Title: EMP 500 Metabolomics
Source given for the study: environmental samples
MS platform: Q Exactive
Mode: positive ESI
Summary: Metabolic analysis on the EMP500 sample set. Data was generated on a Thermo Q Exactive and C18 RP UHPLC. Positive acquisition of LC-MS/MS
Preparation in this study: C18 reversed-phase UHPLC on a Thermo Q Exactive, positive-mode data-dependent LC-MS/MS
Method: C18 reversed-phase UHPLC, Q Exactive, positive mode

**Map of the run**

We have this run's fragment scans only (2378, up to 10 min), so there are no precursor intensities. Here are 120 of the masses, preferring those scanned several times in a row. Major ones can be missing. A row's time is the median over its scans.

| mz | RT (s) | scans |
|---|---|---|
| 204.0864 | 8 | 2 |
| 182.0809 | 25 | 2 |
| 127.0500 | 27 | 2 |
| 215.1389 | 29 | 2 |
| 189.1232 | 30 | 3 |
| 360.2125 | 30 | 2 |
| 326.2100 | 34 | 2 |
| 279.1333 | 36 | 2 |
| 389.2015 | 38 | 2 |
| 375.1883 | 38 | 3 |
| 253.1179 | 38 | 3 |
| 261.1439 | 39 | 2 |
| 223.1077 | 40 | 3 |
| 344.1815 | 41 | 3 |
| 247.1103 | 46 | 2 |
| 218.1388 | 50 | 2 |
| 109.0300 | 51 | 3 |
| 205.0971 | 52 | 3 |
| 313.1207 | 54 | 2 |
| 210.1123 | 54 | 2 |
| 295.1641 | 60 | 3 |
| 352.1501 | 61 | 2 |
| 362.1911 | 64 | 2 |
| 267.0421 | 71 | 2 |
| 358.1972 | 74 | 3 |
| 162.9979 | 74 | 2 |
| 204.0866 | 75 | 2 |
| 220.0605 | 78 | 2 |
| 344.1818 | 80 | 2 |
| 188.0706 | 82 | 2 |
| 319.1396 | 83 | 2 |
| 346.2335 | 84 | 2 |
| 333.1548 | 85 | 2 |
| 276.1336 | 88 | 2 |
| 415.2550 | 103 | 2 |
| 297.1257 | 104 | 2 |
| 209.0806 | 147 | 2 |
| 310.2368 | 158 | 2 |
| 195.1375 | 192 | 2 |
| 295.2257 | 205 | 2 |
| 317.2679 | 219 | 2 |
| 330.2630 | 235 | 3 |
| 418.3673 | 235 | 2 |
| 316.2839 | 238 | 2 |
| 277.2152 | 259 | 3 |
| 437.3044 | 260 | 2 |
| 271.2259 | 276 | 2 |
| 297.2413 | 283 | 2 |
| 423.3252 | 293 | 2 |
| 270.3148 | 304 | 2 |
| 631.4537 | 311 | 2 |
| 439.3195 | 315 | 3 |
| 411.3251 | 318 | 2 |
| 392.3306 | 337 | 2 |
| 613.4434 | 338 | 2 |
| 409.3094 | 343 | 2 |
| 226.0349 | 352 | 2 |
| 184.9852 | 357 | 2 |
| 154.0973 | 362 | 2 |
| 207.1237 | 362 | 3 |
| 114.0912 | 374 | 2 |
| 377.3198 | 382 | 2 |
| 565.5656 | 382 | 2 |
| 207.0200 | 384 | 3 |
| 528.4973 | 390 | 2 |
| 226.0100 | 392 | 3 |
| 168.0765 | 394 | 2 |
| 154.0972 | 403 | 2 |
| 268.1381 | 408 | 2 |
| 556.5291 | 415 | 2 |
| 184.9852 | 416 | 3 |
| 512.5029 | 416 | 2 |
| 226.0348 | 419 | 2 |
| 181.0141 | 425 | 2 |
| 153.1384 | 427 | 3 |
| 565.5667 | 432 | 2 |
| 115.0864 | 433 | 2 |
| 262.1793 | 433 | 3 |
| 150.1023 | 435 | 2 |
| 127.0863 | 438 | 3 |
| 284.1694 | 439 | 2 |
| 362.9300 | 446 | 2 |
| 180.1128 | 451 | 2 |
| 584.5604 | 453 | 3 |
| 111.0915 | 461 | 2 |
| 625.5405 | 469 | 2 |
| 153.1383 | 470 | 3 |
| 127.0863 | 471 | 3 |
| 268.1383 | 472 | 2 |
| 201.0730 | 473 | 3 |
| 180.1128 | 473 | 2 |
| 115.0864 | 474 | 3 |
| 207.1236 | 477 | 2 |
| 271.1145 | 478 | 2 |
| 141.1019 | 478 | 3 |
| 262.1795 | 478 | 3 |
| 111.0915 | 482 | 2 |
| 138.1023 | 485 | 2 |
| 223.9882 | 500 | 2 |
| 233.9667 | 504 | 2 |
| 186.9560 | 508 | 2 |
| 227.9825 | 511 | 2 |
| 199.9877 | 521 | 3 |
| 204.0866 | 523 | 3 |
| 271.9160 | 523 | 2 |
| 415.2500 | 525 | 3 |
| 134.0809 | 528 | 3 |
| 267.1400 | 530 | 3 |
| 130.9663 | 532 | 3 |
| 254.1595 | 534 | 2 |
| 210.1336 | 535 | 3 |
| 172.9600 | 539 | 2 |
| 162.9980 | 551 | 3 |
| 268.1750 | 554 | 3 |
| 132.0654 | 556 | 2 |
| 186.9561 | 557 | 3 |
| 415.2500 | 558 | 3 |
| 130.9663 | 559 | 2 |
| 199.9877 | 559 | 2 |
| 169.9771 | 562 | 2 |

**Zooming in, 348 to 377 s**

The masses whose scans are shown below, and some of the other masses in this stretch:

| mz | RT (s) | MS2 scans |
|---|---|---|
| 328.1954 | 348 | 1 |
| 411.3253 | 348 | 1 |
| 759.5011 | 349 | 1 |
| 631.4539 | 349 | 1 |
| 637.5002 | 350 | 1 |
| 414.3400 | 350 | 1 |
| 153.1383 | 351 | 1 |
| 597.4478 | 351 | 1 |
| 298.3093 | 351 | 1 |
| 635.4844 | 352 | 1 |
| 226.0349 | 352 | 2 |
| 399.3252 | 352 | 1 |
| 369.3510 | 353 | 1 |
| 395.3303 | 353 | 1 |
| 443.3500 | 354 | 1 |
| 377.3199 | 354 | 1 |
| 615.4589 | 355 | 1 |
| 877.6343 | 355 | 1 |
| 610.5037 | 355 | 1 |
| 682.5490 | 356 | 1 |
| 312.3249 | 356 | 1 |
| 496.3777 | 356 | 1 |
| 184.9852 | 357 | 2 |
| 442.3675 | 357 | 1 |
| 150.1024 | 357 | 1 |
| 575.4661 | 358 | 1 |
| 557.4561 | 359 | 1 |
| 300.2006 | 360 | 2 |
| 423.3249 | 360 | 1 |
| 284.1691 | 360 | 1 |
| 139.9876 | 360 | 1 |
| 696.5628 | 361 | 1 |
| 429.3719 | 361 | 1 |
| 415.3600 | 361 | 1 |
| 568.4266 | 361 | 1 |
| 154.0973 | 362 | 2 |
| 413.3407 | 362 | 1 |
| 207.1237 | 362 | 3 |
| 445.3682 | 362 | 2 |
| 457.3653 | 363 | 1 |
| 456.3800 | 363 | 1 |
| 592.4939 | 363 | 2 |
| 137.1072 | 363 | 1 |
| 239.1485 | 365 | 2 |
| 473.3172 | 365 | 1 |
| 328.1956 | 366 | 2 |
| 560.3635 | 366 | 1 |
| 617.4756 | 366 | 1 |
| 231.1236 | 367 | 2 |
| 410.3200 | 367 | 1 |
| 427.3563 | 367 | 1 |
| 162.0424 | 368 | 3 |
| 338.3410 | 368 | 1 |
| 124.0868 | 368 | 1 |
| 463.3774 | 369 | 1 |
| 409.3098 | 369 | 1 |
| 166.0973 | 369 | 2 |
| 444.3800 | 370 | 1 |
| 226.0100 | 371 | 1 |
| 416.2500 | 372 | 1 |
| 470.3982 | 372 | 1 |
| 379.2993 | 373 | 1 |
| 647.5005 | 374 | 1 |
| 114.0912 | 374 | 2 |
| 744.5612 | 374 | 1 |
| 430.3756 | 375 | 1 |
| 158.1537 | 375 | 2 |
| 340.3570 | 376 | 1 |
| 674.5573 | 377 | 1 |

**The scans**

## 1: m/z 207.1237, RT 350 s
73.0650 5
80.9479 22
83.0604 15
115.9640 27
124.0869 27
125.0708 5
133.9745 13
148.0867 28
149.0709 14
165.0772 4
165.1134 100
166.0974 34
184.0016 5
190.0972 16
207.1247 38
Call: The ion is C10H15N4O+.
Peaks:
- 73.0650 C4H9O+
- 83.0604 C4H7N2+
- 124.0869 C6H10N3+ loss of C4H5NO
- 125.0708 C6H9N2O+ loss of C4H6N2
- 148.0867 C8H10N3+ loss of C2H5NO
- 149.0709 C8H9N2O+ loss of C2H6N2
- 165.0772 C7H9N4O+ loss of C3H6
- 165.1134 C8H13N4+ loss of C2H2O
- 166.0974 C8H12N3O+ loss of C2H3N
- 190.0972 C10H12N3O+ loss of NH3
- 207.1247 C10H15N4O+ precursor

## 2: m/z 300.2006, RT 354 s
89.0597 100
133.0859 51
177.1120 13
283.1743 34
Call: [M+NH4]+ of C12H26O7: Hexaethylene glycol, OCCOCCOCCOCCOCCOCCO. Likely class: Organooxygen compounds.
Peaks:
- 89.0597 C4H9O2+ from *CCOCCO
- 133.0859 C6H13O3+ from *CCOCCOCCO
- 283.1743 C12H27O7+ loss of NH3
Structure candidates for C12H26O7 [M+NH4]+, most likely first:
- Hexaethylene glycol, OCCOCCOCCOCCOCCOCCO: 94%
- other: 6%

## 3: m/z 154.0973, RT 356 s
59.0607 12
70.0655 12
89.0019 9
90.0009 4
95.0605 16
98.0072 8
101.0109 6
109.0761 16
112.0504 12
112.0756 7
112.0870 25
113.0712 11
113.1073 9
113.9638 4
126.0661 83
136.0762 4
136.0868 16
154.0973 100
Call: Ion C7H12N3O+, likely [M+H]+ of C7H11N3O; structure open.
Peaks:
- 59.0607 C2H7N2+ loss of C5H5NO
- 70.0655 C4H8N+ loss of C3H4N2O
- 95.0605 C5H7N2+ loss of C2H5NO
- 109.0761 C6H9N2+ loss of CH3NO
- 112.0504 C4H6N3O+ loss of C3H6
- 112.0756 C6H10NO+ loss of CH2N2
- 112.0870 C5H10N3+ loss of C2H2O
- 113.0712 C5H9N2O+ loss of C2H3N
- 126.0661 C5H8N3O+ loss of C2H4
- 136.0868 C7H10N3+ loss of H2O
- 154.0973 C7H12N3O+ precursor
Structure candidates for C7H11N3O [M+H]+, most likely first:
- N-Acetylhistamine, CC(=O)NCCc1c[nH]cn1: 24%
- other: 76%

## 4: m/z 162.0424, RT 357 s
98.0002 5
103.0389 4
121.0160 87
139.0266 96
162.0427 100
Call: Probably not a sample metabolite as such: calcium adduct ion, CaC2H10N4O2+.

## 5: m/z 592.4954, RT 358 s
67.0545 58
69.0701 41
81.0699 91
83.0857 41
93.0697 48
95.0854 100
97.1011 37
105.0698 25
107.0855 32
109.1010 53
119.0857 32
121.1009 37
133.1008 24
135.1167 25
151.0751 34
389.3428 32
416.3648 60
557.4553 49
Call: Best ion formula, uncertain: C36H66NO5+. A better scan would help confirm this.
Peaks:
- 67.0545 C5H7+
- 69.0701 C5H9+
- 81.0699 C6H9+
- 83.0857 C6H11+
- 93.0697 C7H9+
- 95.0854 C7H11+
- 97.1011 C7H13+
- 105.0698 C8H9+
- 107.0855 C8H11+
- 109.1010 C8H13+
- 119.0857 C9H11+
- 121.1009 C9H13+
- 133.1008 C10H13+
- 135.1167 C10H15+
- 151.0751 C9H11O2+
- 389.3428 C26H45O2+
- 416.3648 C28H48O2+•
- 557.4553 C36H61O4+ loss of H2O + NH3

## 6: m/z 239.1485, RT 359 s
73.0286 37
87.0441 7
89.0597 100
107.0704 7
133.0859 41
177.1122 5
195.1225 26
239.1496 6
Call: The ion is C10H23O6+. Likely class: Organooxygen compounds.
Peaks:
- 73.0286 C3H5O2+
- 87.0441 C4H7O2+
- 89.0597 C4H9O2+
- 107.0704 C4H11O3+
- 133.0859 C6H13O3+
- 177.1122 C8H17O4+ loss of C2H6O2
- 195.1225 C8H19O5+ loss of C2H4O
- 239.1496 C10H23O6+ precursor

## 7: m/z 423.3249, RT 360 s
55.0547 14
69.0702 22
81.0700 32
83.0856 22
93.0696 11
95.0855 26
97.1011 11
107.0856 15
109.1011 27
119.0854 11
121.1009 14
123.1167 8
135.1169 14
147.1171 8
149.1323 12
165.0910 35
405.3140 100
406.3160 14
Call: Best ion formula, uncertain: C29H43O2+. May be an in-source fragment.
Peaks:
- 55.0547 C4H7+
- 69.0702 C5H9+
- 81.0700 C6H9+
- 83.0856 C6H11+
- 93.0696 C7H9+
- 95.0855 C7H11+
- 97.1011 C7H13+
- 107.0856 C8H11+
- 109.1011 C8H13+
- 119.0854 C9H11+
- 121.1009 C9H13+
- 123.1167 C9H15+
- 135.1169 C10H15+
- 147.1171 C11H15+
- 149.1323 C11H17+
- 165.0910 C10H13O2+
- 405.3140 C29H41O+ loss of H2O

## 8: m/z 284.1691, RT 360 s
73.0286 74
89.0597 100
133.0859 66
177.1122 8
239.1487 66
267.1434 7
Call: Ion C11H26NO7+, likely [M+NH4]+ of C11H22O7; structure open. Likely class: Carboxylic acids and derivatives.
Peaks:
- 73.0286 C3H5O2+
- 89.0597 C4H9O2+
- 133.0859 C6H13O3+
- 177.1122 C8H17O4+
- 239.1487 C10H23O6+ loss of CH3NO
- 267.1434 C11H23O7+ loss of NH3
Structure candidates for C11H22O7 [M+NH4]+, most likely first:
- O=COCCOCCOCCOCCOCCO (in silico): 21%
- other: 79%

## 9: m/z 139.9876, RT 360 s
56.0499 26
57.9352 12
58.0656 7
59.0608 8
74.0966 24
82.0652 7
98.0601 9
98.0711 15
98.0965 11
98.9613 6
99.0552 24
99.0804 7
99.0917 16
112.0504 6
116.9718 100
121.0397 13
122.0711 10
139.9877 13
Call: Probably not a sample metabolite as such: nickel adduct ion, NiC4H6N2+.

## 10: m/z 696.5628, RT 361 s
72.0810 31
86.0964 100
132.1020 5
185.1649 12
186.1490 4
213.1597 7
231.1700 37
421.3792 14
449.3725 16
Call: Ion C38H74N5O6+, likely [M+NH4]+ of C38H70N4O6; structure open.
Peaks:
- 72.0810 C4H10N+
- 86.0964 C5H12N+
- 132.1020 C6H14NO2+
- 185.1649 C10H21N2O+
- 186.1490 C10H20NO2+
- 213.1597 C11H21N2O2+
- 231.1700 C11H23N2O3+
- 421.3792 C26H49N2O2+
- 449.3725 C27H49N2O3+

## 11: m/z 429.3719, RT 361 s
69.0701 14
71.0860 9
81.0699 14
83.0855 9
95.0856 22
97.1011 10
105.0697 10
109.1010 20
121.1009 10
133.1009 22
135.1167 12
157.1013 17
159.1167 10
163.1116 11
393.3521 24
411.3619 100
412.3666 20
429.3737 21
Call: Ion C29H49O2+, likely [M+H]+ of C29H48O2; structure open. Likely class: Steroids and steroid derivatives.
Peaks:
- 69.0701 C5H9+
- 71.0860 C5H11+
- 81.0699 C6H9+
- 83.0855 C6H11+
- 95.0856 C7H11+
- 97.1011 C7H13+
- 105.0697 C8H9+
- 109.1010 C8H13+
- 121.1009 C9H13+
- 133.1009 C10H13+
- 135.1167 C10H15+
- 157.1013 C12H13+
- 159.1167 C12H15+
- 163.1116 C11H15O+
- 393.3521 C29H45+ loss of 2 H2O
- 411.3619 C29H47O+ loss of H2O
- 429.3737 C29H49O2+ precursor
Structure candidates for C29H48O2 [M+H]+, most likely first:
- 6alpha-hydroxystigmast-4-en-3-one, CCC(CCC(C)C1CCC2C3CC(O)C4=CC(=O)CCC4(C)C3CCC12C)C(C)C: 13%
- CCC(CCC(C)C1CCC2C3C(=O)C=C4CC(O)CCC4(C)C3CCC12C)C(C)C: 8%
- other: 79%

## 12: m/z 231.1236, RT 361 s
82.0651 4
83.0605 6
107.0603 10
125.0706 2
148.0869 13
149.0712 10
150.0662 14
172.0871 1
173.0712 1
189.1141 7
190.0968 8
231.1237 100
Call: The ion is C12H15N4O+.
Peaks:
- 82.0651 C5H8N+
- 83.0605 C4H7N2+
- 107.0603 C6H7N2+
- 125.0706 C6H9N2O+
- 148.0869 C8H10N3+ loss of C4H5NO
- 149.0712 C8H9N2O+ loss of C4H6N2
- 150.0662 C7H8N3O+ loss of C5H7N
- 172.0871 C10H10N3+ loss of C2H5NO
- 173.0712 C10H9N2O+ loss of C2H6N2
- 189.1141 C10H13N4+ loss of C2H2O
- 190.0968 C10H12N3O+ loss of C2H3N
- 231.1237 C12H15N4O+ precursor

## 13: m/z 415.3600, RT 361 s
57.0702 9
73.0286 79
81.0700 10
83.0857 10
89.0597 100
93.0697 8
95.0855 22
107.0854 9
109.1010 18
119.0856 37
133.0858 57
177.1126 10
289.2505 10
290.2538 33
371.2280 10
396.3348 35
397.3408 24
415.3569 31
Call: Fragments with one fitting formula: 119.0856 C9H11+, 109.1010 C8H13+, 107.0854 C8H11+, 95.0855 C7H11+, 93.0697 C7H9+, 89.0597 C4H9O2+, 83.0857 C6H11+, 81.0700 C6H9+, 73.0286 C3H5O2+, 57.0702 C4H9+. Commonly read as 89.0597 (polyethylene glycol unit), though other structures fit.

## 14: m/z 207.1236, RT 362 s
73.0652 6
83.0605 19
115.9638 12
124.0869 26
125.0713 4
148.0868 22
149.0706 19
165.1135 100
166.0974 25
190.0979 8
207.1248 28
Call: The ion is C10H15N4O+.
Peaks:
- 73.0652 C4H9O+
- 83.0605 C4H7N2+
- 124.0869 C6H10N3+ loss of C4H5NO
- 125.0713 C6H9N2O+ loss of C4H6N2
- 148.0868 C8H10N3+ loss of C2H5NO
- 149.0706 C8H9N2O+ loss of C2H6N2
- 165.1135 C8H13N4+ loss of C2H2O
- 166.0974 C8H12N3O+ loss of C2H3N
- 190.0979 C10H12N3O+ loss of NH3
- 207.1248 C10H15N4O+ precursor

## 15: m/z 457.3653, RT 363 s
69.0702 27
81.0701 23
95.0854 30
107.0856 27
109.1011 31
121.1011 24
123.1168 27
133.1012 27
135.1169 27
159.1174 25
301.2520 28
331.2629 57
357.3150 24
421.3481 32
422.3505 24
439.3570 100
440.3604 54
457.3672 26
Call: Ion C30H49O3+, likely [M+H]+ of C30H48O3; structure open.
Peaks:
- 69.0702 C5H9+
- 81.0701 C6H9+
- 95.0854 C7H11+
- 107.0856 C8H11+
- 109.1011 C8H13+
- 121.1011 C9H13+
- 123.1168 C9H15+
- 133.1012 C10H13+
- 135.1169 C10H15+
- 159.1174 C12H15+
- 301.2520 C21H33O+
- 331.2629 C22H35O2+
- 357.3150 C25H41O+
- 421.3481 C30H45O+ loss of 2 H2O
- 439.3570 C30H47O2+ loss of H2O
- 457.3672 C30H49O3+ precursor
Structure candidates for C30H48O3 [M+H]+, most likely first:
- CC(C)=CCCC(C)(O)C1CCC2(C)C3CC=C4C(CCC(O)C4(C)C)C3(C)C(=O)CC12C: 7%
- CC(C)CCCC(C)C1CCC2(C)C3C(=O)CC4C(C)(C)C(=O)CCC4(C)C3C(=O)CC12C: 7%
- other: 86%

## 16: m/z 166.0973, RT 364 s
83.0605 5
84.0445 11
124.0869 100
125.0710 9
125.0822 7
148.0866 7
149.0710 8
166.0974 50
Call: The ion is C8H12N3O+.
Peaks:
- 83.0605 C4H7N2+ loss of C4H5NO
- 84.0445 C4H6NO+ loss of C4H6N2
- 124.0869 C6H10N3+ loss of C2H2O
- 125.0710 C6H9N2O+ loss of C2H3N
- 148.0866 C8H10N3+ loss of H2O
- 149.0710 C8H9N2O+ loss of NH3
- 166.0974 C8H12N3O+ precursor

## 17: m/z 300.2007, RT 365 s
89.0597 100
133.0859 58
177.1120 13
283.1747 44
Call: [M+NH4]+ of C12H26O7: Hexaethylene glycol, OCCOCCOCCOCCOCCOCCO. Likely class: Organooxygen compounds.
Peaks:
- 89.0597 C4H9O2+ from *CCOCCO
- 133.0859 C6H13O3+ from *CCOCCOCCO
- 283.1747 C12H27O7+ loss of NH3
Structure candidates for C12H26O7 [M+NH4]+, most likely first:
- Hexaethylene glycol, OCCOCCOCCOCCOCCOCCO: 94%
- other: 6%

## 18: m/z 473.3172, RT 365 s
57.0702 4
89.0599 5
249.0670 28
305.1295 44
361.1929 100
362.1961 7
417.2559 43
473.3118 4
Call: Ion C29H46O3P+, likely [M+H]+ of C29H45O3P; structure open. Likely class: Benzene and substituted derivatives.
Peaks:
- 57.0702 C4H9+
- 249.0670 C13H14O3P+
- 305.1295 C17H22O3P+
- 361.1929 C21H30O3P+
- 417.2559 C25H38O3P+ loss of C4H8
Structure candidates for C29H45O3P [M+H]+, most likely first:
- CC(C)(C)c1ccc(OP(C)(=O)Oc2ccc(C(C)(C)C)cc2C(C)(C)C)c(C(C)(C)C)c1: 25%
- bis(2,4-ditert-butylphenyl) methyl phosphite, COP(Oc1ccc(C(C)(C)C)cc1C(C)(C)C)Oc1ccc(C(C)(C)C)cc1C(C)(C)C: 14%
- Cc1cc(C(C)(C)C)c(OP(O)Oc2ccc(C(C)(C)C)cc2C(C)(C)C)c(C(C)(C)C)c1: 11%
- other: 50%

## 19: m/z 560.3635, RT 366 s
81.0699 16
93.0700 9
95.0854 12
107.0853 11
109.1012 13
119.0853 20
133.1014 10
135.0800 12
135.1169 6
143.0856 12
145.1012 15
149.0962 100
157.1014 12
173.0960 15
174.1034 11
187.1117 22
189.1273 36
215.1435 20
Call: Fragments with one fitting formula: 157.1014 C12H13+, 149.0962 C10H13O+, 145.1012 C11H13+, 143.0856 C11H11+, 135.1169 C10H15+, 133.1014 C10H13+, 119.0853 C9H11+, 109.1012 C8H13+, 107.0853 C8H11+, 95.0854 C7H11+, 93.0700 C7H9+, 81.0699 C6H9+. Formula candidates: C25H54NO12+, score 0.25.

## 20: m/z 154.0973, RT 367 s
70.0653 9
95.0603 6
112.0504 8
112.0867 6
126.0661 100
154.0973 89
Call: The ion is C7H12N3O+.
Peaks:
- 70.0653 C4H8N+ loss of C3H4N2O
- 95.0603 C5H7N2+ loss of C2H5NO
- 112.0504 C4H6N3O+ loss of C3H6
- 112.0867 C5H10N3+ loss of C2H2O
- 126.0661 C5H8N3O+ loss of C2H4
- 154.0973 C7H12N3O+ precursor

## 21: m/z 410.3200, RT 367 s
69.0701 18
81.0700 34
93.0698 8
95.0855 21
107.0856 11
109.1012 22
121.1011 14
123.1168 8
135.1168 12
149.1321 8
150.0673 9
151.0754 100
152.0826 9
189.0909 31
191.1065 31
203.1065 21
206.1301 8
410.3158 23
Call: Fragments with one fitting formula: 149.1321 C11H17+, 135.1168 C10H15+, 123.1168 C9H15+, 121.1011 C9H13+, 109.1012 C8H13+, 107.0856 C8H11+, 95.0855 C7H11+, 93.0698 C7H9+, 81.0700 C6H9+, 69.0701 C5H9+.

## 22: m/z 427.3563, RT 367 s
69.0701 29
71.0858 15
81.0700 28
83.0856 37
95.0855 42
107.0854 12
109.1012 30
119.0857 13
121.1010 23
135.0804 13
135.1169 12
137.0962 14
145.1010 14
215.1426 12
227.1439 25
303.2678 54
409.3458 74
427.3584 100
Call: The ion is C29H47O2+.
Peaks:
- 69.0701 C5H9+
- 71.0858 C5H11+
- 81.0700 C6H9+
- 83.0856 C6H11+
- 95.0855 C7H11+
- 107.0854 C8H11+
- 109.1012 C8H13+
- 119.0857 C9H11+
- 121.1010 C9H13+
- 135.0804 C9H11O+
- 135.1169 C10H15+
- 137.0962 C9H13O+
- 145.1010 C11H13+
- 215.1426 C15H19O+
- 227.1439 C16H19O+
- 303.2678 C21H35O+
- 409.3458 C29H45O+ loss of H2O
- 427.3584 C29H47O2+ precursor

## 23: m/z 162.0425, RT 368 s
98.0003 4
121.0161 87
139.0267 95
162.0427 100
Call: The ion is C6H9KN3+. Another ion of the same compound would help confirm this.

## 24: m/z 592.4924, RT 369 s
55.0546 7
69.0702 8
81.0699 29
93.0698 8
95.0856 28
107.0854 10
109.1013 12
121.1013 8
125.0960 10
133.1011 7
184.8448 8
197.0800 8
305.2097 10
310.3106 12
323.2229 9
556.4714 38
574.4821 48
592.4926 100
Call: Best ion formula, uncertain: C36H66NO5+.
Peaks:
- 55.0546 C4H7+
- 69.0702 C5H9+
- 81.0699 C6H9+
- 93.0698 C7H9+
- 95.0856 C7H11+
- 107.0854 C8H11+
- 109.1013 C8H13+
- 121.1013 C9H13+
- 125.0960 C8H13O+
- 133.1011 C10H13+
- 197.0800 C10H13O4+
- 305.2097 C19H29O3+
- 310.3106 C20H40NO+
- 323.2229 C19H31O4+
- 556.4714 C36H62NO3+ loss of 2 H2O
- 574.4821 C36H64NO4+ loss of H2O
- 592.4926 C36H66NO5+ precursor

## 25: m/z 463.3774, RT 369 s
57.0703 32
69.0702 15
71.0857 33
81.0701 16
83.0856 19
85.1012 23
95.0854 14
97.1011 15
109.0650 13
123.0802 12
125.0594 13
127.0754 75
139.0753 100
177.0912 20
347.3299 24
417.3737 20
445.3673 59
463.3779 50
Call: The ion is C29H51O4+.
Peaks:
- 57.0703 C4H9+
- 69.0702 C5H9+
- 71.0857 C5H11+
- 81.0701 C6H9+
- 83.0856 C6H11+
- 85.1012 C6H13+
- 95.0854 C7H11+
- 97.1011 C7H13+
- 109.0650 C7H9O+
- 123.0802 C8H11O+
- 125.0594 C7H9O2+
- 127.0754 C7H11O2+
- 139.0753 C8H11O2+
- 177.0912 C11H13O2+
- 347.3299 C24H43O+
- 417.3737 C28H49O2+ loss of CH2O2
- 445.3673 C29H49O3+ loss of H2O
- 463.3779 C29H51O4+ precursor

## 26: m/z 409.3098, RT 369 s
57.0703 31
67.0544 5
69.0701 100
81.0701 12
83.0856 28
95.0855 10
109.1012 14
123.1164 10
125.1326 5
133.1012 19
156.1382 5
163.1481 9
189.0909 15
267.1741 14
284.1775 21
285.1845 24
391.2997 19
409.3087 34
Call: Ion C28H41O2+, likely [M+H]+ of C28H40O2; structure open. Likely class: Steroids and steroid derivatives.
Peaks:
- 57.0703 C4H9+
- 67.0544 C5H7+
- 69.0701 C5H9+
- 81.0701 C6H9+
- 83.0856 C6H11+
- 95.0855 C7H11+
- 109.1012 C8H13+
- 123.1164 C9H15+
- 125.1326 C9H17+
- 133.1012 C10H13+
- 163.1481 C12H19+
- 189.0909 C12H13O2+
- 267.1741 C19H23O+
- 284.1775 C19H24O2+•
- 285.1845 C19H25O2+
- 391.2997 C28H39O+ loss of H2O
- 409.3087 C28H41O2+ precursor
Structure candidates for C28H40O2 [M+H]+, most likely first:
- ganodesterone, CC(C)C(C)C=CC(C)C1CCC2C3=CC(=O)C4=CC(=O)CCC4(C)C3CCC21C: 14%
- CC(C)C(C)C=CC(C)C1CCC2C3=C(CCC21C)C1(C)CCC(=O)CC1=CC3=O (in silico): 10%
- other: 76%

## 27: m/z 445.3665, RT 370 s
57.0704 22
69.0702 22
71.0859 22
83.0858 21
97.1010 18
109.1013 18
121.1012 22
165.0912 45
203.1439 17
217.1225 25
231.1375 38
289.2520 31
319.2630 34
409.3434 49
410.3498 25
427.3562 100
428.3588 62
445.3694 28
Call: Best ion formula, uncertain: C29H49O3+.
Peaks:
- 57.0704 C4H9+
- 69.0702 C5H9+
- 71.0859 C5H11+
- 83.0858 C6H11+
- 97.1010 C7H13+
- 109.1013 C8H13+
- 121.1012 C9H13+
- 165.0912 C10H13O2+
- 203.1439 C14H19O+
- 217.1225 C14H17O2+
- 231.1375 C15H19O2+
- 289.2520 C20H33O+
- 319.2630 C21H35O2+
- 427.3562 C29H47O2+ loss of H2O
- 445.3694 C29H49O3+ precursor

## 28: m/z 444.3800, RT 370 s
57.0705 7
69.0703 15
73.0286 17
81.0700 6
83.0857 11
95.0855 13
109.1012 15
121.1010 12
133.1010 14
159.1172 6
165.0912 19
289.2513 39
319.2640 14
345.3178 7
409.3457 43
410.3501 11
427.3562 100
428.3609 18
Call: Formula candidates: C29H50NO2+, score 0.50. Assuming C29H50NO2+: assigned product ions: 427.3562 C29H47O2+, 409.3457 C29H45O+, 319.2640 C21H35O2+, 289.2513 C20H33O+, 165.0912 C10H13O2+, 159.1172 C12H15+, 133.1010 C10H13+, 121.1010 C9H13+, 109.1012 C8H13+, 95.0855 C7H11+, 83.0857 C6H11+, 81.0700 C6H9+, 73.0286 C3H5O2+, 69.0703 C5H9+, 57.0705 C4H9+.

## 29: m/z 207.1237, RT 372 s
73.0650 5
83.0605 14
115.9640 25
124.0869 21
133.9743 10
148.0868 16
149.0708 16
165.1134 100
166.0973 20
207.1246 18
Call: The ion is C10H15N4O+.
Peaks:
- 73.0650 C4H9O+
- 83.0605 C4H7N2+
- 124.0869 C6H10N3+ loss of C4H5NO
- 148.0868 C8H10N3+ loss of C2H5NO
- 149.0708 C8H9N2O+ loss of C2H6N2
- 165.1134 C8H13N4+ loss of C2H2O
- 166.0973 C8H12N3O+ loss of C2H3N
- 207.1246 C10H15N4O+ precursor

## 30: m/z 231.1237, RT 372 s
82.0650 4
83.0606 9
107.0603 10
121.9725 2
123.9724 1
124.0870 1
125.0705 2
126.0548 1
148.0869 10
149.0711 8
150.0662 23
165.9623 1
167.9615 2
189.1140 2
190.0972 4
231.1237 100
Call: Ion C12H15N4O+, likely [M+H]+ of C12H14N4O; structure open.
Peaks:
- 82.0650 C5H8N+
- 83.0606 C4H7N2+
- 107.0603 C6H7N2+
- 124.0870 C6H10N3+
- 125.0705 C6H9N2O+
- 148.0869 C8H10N3+ loss of C4H5NO
- 149.0711 C8H9N2O+ loss of C4H6N2
- 150.0662 C7H8N3O+ loss of C5H7N
- 189.1140 C10H13N4+ loss of C2H2O
- 190.0972 C10H12N3O+ loss of C2H3N
- 231.1237 C12H15N4O+ precursor
Structure candidates for C12H14N4O [M+H]+, most likely first:
- Cc1cc(-n2c(C)nc(C)cc2=O)nc(C)n1 (in silico): 6%
- Cc1cc(N2N=C(C3CC3)CC2=O)nc(C)n1: 4%
- other: 90%

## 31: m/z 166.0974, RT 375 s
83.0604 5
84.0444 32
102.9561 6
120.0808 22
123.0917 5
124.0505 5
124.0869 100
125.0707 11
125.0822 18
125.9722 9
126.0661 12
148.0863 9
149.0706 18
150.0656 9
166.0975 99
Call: The ion is C8H12N3O+.
Peaks:
- 83.0604 C4H7N2+ loss of C4H5NO
- 84.0444 C4H6NO+ loss of C4H6N2
- 123.0917 C7H11N2+ loss of HNCO
- 124.0505 C5H6N3O+ loss of C3H6
- 124.0869 C6H10N3+ loss of C2H2O
- 125.0707 C6H9N2O+ loss of C2H3N
- 126.0661 C5H8N3O+ loss of C3H4
- 148.0863 C8H10N3+ loss of H2O
- 149.0706 C8H9N2O+ loss of NH3
- 150.0656 C7H8N3O+ loss of CH4
- 166.0975 C8H12N3O+ precursor

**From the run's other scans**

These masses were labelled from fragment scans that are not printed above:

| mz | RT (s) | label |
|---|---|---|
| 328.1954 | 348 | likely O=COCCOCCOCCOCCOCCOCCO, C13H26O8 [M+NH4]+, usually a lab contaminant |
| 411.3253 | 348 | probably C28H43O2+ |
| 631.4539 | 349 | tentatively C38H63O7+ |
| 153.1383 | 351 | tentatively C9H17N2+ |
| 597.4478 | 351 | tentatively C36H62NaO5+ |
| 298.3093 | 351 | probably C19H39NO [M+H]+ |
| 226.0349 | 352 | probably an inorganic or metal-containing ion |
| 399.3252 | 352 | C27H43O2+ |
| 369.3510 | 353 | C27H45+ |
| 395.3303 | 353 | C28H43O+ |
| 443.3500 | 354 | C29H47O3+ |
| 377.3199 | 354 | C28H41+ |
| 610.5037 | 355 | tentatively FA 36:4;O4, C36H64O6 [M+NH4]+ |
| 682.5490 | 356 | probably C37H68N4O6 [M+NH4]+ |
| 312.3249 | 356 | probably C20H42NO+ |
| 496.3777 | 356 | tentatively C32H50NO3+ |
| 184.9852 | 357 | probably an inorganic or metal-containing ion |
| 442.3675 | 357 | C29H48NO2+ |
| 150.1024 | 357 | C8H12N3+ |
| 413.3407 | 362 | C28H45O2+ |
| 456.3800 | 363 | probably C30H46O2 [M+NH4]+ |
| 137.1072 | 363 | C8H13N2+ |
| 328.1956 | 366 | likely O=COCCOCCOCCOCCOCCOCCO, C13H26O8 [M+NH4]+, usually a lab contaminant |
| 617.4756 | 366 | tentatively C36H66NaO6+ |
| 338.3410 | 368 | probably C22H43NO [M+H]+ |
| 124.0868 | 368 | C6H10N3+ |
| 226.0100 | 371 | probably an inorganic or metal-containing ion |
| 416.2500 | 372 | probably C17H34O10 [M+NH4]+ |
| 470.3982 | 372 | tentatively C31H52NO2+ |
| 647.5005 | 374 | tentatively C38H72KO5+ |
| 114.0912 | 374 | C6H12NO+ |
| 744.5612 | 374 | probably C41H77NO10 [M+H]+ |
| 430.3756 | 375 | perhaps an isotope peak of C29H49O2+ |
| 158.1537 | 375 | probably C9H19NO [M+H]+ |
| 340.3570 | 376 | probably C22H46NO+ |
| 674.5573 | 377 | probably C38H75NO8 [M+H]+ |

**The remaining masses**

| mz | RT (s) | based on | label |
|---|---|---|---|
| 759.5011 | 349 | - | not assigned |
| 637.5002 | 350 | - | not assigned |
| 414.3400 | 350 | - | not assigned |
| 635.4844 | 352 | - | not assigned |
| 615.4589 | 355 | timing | probably [M+Na]+ of the molecule that gives 610.5037 (tentatively FA 36:4;O4) |
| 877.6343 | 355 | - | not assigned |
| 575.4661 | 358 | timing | probably [M+H-H2O]+ of the molecule that gives 610.5037 (tentatively FA 36:4;O4) |
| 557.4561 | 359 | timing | probably [M+H-2H2O]+ of the molecule that gives 610.5037 (tentatively FA 36:4;O4) |
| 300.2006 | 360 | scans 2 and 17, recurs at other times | Hexaethylene glycol, C12H26O7 [M+NH4]+, usually a lab contaminant (perhaps background, or a peak's tail) |
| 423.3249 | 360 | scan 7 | tentatively C29H43O2+ |
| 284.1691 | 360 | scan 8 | probably C11H22O7 [M+NH4]+ |
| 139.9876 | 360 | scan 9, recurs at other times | probably a nickel adduct ion (perhaps background, or a peak's tail) |
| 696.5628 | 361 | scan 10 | probably C38H70N4O6 [M+NH4]+ |
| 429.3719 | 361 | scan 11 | probably C29H48O2 [M+H]+ |
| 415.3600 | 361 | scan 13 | not assigned |
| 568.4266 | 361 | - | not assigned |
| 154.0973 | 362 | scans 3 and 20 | probably C7H11N3O [M+H]+ |
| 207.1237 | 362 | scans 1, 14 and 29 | C10H15N4O+ |
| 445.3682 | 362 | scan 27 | tentatively C29H49O3+ |
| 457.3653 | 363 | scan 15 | probably C30H48O3 [M+H]+ |
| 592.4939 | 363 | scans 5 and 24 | tentatively C36H66NO5+ |
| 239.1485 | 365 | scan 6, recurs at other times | C10H23O6+ (perhaps background, or a peak's tail) |
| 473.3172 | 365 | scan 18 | probably C29H45O3P [M+H]+ |
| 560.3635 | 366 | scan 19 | not assigned |
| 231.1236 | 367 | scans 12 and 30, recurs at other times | probably C12H14N4O [M+H]+ (perhaps background, or a peak's tail) |
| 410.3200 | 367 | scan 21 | not assigned |
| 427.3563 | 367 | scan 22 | C29H47O2+ |
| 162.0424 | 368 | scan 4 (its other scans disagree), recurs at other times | probably a calcium adduct ion (perhaps background, or a peak's tail) |
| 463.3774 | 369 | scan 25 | C29H51O4+ |
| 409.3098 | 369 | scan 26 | probably C28H40O2 [M+H]+ |
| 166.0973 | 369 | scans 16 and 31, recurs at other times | C8H12N3O+ (perhaps background, or a peak's tail) |
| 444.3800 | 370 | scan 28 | not assigned |
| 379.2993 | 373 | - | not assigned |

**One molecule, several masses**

- At 355 s, 4 masses probably come from one molecule, tentatively FA 36:4;O4 (C36H64O6): 610.5037 [M+NH4]+, 615.4589 [M+Na]+, 575.4661 [M+H-H2O]+ and 557.4561 [M+H-2H2O]+.